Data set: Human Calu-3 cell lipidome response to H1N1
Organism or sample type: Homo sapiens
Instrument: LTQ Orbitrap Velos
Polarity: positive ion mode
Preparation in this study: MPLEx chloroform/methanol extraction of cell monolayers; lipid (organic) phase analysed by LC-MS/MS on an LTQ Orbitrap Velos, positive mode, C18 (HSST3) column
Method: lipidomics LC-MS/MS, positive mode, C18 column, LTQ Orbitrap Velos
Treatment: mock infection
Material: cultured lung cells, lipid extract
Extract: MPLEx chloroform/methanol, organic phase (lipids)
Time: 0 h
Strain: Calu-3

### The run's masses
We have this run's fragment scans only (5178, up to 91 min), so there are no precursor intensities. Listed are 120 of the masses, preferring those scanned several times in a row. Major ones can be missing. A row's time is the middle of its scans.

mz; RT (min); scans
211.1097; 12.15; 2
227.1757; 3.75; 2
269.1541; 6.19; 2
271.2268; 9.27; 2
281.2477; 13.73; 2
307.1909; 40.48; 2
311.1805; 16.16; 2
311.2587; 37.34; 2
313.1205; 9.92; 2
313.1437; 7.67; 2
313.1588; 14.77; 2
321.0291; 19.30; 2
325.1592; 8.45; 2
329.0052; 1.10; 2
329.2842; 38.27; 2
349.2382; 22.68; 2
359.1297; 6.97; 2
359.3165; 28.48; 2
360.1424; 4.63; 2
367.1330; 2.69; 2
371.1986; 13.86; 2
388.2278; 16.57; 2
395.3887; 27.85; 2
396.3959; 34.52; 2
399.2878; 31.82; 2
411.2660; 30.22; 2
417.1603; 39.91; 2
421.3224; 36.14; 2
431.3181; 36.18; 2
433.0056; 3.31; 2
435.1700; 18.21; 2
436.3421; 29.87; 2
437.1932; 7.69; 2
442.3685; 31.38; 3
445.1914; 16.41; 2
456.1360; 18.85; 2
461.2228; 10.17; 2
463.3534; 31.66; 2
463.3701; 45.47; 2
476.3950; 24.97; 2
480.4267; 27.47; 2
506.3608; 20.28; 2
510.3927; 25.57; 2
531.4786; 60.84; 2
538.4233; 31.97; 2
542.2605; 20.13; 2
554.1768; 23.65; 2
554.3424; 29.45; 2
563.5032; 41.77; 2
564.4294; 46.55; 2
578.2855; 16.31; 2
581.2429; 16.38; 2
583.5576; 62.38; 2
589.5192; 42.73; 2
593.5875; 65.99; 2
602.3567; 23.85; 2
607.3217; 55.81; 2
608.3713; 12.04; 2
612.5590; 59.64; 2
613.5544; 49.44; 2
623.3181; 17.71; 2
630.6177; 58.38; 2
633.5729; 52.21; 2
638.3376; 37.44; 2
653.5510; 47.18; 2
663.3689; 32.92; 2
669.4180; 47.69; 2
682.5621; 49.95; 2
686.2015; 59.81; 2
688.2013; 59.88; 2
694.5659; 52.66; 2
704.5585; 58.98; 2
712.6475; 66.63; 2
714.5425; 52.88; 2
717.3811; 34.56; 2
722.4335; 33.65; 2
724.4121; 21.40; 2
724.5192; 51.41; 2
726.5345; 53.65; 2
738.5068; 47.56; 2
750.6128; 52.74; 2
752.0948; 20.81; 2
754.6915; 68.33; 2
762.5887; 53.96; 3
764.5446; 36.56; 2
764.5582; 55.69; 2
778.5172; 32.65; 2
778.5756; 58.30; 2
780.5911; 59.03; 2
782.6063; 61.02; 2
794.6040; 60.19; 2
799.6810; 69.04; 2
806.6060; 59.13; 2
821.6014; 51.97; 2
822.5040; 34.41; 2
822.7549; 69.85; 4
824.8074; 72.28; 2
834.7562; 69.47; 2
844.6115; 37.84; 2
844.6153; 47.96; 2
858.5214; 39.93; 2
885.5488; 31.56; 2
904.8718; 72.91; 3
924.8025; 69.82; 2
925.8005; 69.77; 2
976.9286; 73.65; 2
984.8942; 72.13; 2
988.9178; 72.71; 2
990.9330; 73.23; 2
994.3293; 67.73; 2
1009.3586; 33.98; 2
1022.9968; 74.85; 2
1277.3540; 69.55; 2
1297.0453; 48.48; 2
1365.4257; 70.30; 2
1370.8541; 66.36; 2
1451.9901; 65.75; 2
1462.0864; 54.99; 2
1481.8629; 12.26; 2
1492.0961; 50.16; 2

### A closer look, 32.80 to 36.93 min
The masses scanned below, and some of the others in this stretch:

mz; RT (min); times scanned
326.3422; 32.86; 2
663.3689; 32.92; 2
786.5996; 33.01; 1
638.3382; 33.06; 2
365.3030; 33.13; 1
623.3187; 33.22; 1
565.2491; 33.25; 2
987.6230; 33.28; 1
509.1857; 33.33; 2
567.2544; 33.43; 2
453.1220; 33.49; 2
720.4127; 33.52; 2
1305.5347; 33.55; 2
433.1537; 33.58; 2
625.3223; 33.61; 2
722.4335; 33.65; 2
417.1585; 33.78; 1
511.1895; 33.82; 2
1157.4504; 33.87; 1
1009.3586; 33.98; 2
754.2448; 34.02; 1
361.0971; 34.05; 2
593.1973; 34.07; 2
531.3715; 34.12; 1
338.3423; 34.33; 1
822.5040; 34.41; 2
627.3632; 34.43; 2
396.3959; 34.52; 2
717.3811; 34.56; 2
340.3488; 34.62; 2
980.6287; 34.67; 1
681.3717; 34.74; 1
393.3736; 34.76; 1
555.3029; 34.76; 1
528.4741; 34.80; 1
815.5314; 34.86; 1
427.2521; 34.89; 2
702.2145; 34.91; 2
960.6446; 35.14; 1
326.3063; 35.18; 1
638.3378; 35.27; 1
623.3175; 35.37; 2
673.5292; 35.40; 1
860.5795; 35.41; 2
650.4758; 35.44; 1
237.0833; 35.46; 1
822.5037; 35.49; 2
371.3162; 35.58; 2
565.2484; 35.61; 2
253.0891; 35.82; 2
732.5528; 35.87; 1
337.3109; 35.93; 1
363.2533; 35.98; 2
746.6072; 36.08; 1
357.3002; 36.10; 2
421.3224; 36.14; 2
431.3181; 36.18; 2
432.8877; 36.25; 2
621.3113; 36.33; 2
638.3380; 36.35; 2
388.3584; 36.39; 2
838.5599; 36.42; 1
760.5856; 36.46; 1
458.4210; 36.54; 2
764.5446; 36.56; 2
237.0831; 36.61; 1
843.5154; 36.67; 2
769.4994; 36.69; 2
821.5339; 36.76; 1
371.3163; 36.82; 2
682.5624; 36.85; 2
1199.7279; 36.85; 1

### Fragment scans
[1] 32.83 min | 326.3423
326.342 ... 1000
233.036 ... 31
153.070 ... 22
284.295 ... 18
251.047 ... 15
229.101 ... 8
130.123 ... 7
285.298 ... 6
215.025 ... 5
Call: Precursor loses C3H6 to 284.295. Fragments with one fitting formula: 130.123 C7H16NO+. Formula: undetermined. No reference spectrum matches.

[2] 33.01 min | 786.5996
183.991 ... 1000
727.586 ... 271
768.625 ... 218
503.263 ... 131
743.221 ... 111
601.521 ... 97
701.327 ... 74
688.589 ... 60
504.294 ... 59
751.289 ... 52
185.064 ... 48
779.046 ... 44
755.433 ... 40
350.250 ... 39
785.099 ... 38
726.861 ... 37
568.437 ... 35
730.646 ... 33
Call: Tentative composition C44H85NO8P+. This scan alone may not settle the call.
Peak formulas, by exact mass: 183.991 = C7H5O4P+• | 601.521 = C39H69O4+ | 688.589 = C43H78NO5+

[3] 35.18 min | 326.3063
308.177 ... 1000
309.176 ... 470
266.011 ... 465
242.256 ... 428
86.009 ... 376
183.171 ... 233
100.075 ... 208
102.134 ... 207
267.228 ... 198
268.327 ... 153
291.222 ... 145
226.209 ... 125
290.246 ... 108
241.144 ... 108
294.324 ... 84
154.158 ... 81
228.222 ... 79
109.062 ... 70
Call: Tentative composition C20H40NO2+. Much of the strong signal is not assigned to this ion.

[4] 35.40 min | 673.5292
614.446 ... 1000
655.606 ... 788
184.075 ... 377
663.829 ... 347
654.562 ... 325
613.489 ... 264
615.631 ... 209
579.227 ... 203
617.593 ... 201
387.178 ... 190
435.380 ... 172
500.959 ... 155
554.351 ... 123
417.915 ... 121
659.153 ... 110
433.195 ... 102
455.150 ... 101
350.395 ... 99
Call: Tentative composition C37H74N2O6P+.

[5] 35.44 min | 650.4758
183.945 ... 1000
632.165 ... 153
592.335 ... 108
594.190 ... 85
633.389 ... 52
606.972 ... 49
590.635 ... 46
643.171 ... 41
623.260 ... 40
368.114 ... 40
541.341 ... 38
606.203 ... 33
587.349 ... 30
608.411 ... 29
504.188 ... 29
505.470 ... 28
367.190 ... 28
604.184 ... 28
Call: Tentative composition C34H69NO8P+. Much of the strong signal is not assigned to this ion.

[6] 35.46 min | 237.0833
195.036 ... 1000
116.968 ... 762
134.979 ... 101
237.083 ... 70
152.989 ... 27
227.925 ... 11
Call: Likely inorganic or metal-containing ion.

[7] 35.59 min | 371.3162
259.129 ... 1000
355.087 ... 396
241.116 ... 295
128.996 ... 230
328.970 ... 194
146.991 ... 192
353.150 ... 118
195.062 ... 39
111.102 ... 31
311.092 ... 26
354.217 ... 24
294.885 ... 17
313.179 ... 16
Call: Composition C22H43O4+; not identified further. This scan alone may not settle the call. Much of the strong signal is not assigned to this ion.

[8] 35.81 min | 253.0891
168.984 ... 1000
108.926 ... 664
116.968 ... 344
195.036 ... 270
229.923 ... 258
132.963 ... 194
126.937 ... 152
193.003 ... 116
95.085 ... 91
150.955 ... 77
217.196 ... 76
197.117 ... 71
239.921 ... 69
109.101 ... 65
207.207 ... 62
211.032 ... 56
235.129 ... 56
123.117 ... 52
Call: Fragments with one fitting formula: 123.117 C9H15+, 109.101 C8H13+, 95.085 C7H11+. Formula: undetermined. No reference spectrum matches.

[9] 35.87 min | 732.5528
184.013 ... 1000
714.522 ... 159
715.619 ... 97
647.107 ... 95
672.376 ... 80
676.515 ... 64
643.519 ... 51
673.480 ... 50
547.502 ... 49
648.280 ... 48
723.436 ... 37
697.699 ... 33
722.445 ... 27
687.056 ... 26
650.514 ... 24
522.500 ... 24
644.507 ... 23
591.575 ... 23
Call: Candidate ion formulas, none certain: C40H79NO8P+, score 0.36. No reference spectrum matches.

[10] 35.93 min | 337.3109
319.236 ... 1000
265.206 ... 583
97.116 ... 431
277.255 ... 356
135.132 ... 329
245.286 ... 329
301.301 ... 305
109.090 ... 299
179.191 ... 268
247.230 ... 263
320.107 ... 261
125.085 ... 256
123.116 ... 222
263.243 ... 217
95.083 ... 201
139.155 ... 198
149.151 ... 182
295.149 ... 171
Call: Tentative composition C22H41O2+. This scan alone may not settle the call. Much of the strong signal is not assigned to this ion.

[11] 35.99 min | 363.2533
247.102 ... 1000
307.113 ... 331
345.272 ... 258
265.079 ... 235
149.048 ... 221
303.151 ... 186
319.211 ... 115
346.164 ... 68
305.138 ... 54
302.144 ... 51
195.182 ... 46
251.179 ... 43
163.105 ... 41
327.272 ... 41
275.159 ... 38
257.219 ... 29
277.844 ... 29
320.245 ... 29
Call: Composition C22H35O4+; not identified further. This scan alone may not settle the call. Much of the strong signal is not assigned to this ion.

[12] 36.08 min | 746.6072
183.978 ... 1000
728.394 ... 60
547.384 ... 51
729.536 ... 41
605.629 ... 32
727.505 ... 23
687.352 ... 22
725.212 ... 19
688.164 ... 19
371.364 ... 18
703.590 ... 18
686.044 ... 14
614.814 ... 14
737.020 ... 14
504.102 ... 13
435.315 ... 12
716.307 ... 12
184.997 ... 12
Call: Tentative composition C42H85NO7P+. This scan alone may not settle the call.

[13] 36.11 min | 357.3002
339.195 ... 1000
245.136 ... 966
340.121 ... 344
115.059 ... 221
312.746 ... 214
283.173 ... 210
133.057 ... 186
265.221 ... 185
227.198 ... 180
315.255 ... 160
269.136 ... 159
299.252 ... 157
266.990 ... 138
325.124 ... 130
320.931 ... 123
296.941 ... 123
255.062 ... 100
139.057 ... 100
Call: Tentative composition C21H41O4+.

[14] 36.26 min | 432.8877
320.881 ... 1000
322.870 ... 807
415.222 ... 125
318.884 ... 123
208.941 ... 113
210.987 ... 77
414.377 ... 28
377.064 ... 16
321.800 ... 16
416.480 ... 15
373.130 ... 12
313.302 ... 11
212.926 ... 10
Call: Likely inorganic or metal-containing ion. This scan alone may not settle the call.

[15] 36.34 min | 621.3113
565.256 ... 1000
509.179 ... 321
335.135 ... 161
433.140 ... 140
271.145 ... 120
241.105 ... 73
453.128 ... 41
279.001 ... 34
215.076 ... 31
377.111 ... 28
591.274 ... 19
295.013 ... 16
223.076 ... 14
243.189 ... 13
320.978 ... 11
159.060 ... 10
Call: Composition C33H51O7P2+; not identified further. This scan alone may not settle the call. Much of the strong signal is not assigned to this ion.

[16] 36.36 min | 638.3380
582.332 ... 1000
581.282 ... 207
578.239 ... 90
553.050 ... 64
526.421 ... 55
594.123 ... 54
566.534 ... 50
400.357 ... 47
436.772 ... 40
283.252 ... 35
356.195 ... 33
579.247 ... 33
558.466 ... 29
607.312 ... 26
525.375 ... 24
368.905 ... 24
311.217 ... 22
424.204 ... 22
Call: Tentative composition C33H54NO7P2+. This ion alone may not settle the call. Much of the strong signal is not assigned to this ion.

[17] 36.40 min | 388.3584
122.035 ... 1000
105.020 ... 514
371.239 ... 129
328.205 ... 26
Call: Composition C26H46NO+; not identified further. This scan alone may not settle the call.

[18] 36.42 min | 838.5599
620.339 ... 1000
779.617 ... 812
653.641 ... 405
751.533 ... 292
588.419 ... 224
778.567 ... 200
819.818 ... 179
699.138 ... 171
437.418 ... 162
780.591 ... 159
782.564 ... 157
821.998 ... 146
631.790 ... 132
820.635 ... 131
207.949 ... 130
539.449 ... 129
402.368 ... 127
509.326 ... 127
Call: Tentative composition C46H81NO10P+. This ion alone may not settle the call.

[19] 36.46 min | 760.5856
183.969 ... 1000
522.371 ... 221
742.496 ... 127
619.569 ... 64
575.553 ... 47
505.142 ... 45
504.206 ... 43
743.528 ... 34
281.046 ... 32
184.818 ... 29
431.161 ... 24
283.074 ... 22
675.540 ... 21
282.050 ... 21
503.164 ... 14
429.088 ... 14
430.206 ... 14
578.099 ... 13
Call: Composition C42H83NO8P+; not identified further. This scan alone may not settle the call. Much of the strong signal is not assigned to this ion.

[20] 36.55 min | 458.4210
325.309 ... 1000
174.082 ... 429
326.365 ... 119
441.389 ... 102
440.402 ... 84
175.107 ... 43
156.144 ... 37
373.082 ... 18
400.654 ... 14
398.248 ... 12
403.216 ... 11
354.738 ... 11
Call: Composition C27H56NO4+; not identified further. This scan alone may not settle the call.
Peak formulas, by exact mass: 325.309 = C21H41O2+

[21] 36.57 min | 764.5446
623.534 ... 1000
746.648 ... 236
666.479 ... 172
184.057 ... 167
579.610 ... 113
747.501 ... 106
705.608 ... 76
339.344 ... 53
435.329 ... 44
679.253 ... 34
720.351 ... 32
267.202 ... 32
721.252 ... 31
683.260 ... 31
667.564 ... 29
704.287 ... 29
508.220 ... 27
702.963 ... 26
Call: Tentative composition C40H79NO10P+. This scan alone may not settle the call.

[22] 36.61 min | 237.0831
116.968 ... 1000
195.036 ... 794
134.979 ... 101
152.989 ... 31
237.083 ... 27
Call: Likely inorganic or metal-containing ion.

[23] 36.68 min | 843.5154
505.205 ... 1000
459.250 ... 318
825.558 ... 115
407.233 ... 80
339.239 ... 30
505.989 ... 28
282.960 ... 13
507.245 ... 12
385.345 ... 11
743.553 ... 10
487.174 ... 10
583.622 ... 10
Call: Tentative composition C46H77NaO10P+. This scan alone may not settle the call.

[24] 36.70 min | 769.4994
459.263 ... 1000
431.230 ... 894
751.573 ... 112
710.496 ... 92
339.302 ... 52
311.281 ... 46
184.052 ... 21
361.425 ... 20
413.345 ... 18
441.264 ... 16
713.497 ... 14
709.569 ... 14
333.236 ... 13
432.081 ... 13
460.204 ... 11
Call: Tentative composition C40H75NaO10P+. This scan alone may not settle the call.

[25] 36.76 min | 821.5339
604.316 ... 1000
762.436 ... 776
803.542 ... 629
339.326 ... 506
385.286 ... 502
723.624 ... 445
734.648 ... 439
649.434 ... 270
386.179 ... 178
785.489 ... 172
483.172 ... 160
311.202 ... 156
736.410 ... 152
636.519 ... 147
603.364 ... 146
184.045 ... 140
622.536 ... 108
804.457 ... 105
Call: Tentative composition C46H78O10P+. This scan alone may not settle the call.

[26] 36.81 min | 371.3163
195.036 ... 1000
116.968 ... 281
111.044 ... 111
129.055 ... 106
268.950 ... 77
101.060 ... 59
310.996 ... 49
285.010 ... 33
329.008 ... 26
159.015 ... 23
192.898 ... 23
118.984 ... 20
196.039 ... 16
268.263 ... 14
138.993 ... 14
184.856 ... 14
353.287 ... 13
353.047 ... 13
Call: Composition C22H43O4+; not identified further. Much of the strong signal is not assigned to this ion.

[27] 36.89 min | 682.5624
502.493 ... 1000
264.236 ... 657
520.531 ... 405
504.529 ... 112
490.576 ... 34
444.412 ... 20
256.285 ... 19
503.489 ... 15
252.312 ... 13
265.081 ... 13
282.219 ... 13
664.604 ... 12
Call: Composition C40H76NO7+; not identified further. This scan alone may not settle the call.

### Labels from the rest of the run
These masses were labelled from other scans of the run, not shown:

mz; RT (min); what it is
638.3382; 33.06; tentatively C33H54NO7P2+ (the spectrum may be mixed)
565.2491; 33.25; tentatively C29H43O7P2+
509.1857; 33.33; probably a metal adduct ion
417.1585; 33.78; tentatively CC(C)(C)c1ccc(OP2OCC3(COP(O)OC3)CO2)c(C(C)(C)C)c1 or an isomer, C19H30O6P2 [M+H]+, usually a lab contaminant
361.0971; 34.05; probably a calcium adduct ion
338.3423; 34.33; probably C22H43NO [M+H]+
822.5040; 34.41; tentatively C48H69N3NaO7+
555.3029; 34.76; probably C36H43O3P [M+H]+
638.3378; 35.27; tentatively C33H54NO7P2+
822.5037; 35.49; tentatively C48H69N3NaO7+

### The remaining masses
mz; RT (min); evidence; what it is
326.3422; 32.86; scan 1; unknown
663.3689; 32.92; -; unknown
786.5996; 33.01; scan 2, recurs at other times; tentatively C44H85NO8P+ (perhaps background, or a peak's tail)
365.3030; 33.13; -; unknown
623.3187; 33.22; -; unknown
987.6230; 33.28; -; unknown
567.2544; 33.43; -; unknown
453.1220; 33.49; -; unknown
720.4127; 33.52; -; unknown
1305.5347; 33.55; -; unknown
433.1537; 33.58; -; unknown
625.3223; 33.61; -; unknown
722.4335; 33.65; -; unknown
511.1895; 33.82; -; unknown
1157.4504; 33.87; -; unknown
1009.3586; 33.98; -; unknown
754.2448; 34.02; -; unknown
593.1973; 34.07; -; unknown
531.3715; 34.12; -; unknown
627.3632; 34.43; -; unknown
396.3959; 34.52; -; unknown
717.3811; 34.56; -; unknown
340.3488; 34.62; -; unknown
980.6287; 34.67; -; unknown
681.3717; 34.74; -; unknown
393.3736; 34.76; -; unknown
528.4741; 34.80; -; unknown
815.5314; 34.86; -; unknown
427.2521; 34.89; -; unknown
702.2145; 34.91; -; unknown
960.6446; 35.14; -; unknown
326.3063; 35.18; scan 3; tentatively C20H40NO2+ (the spectrum may be mixed)
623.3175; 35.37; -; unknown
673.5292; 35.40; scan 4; tentatively C37H74N2O6P+
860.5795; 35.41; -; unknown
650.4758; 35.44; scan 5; tentatively C34H69NO8P+ (the spectrum may be mixed)
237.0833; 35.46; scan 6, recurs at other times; probably an inorganic or metal-containing ion (perhaps background, or a peak's tail)
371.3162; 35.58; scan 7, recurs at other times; probably C22H43O4+ (the spectrum may be mixed) (perhaps background, or a peak's tail)
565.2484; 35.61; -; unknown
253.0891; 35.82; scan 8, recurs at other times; unknown (perhaps background, or a peak's tail)
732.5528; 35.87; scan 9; unknown
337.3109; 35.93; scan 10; tentatively C22H41O2+ (the spectrum may be mixed)
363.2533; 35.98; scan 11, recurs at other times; probably C22H35O4+ (the spectrum may be mixed) (perhaps background, or a peak's tail)
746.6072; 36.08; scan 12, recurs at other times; tentatively C42H85NO7P+ (perhaps background, or a peak's tail)
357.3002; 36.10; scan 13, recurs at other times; tentatively C21H41O4+ (perhaps background, or a peak's tail)
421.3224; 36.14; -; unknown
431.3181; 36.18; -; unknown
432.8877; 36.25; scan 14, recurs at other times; probably an inorganic or metal-containing ion (perhaps background, or a peak's tail)
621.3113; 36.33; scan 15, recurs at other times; probably C33H51O7P2+ (the spectrum may be mixed) (perhaps background, or a peak's tail)
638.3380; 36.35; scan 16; tentatively C33H54NO7P2+ (the spectrum may be mixed)
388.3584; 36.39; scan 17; probably C26H46NO+
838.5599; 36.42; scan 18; tentatively C46H81NO10P+
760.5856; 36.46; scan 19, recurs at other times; probably C42H83NO8P+ (the spectrum may be mixed) (perhaps background, or a peak's tail)
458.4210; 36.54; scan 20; probably C27H56NO4+
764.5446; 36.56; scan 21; tentatively C40H79NO10P+
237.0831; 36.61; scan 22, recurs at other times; probably an inorganic or metal-containing ion (perhaps background, or a peak's tail)
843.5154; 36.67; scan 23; tentatively C46H77NaO10P+
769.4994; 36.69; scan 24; tentatively C40H75NaO10P+
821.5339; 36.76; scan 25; tentatively C46H78O10P+
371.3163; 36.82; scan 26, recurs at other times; probably C22H43O4+ (the spectrum may be mixed) (perhaps background, or a peak's tail)
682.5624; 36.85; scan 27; probably C40H76NO7+
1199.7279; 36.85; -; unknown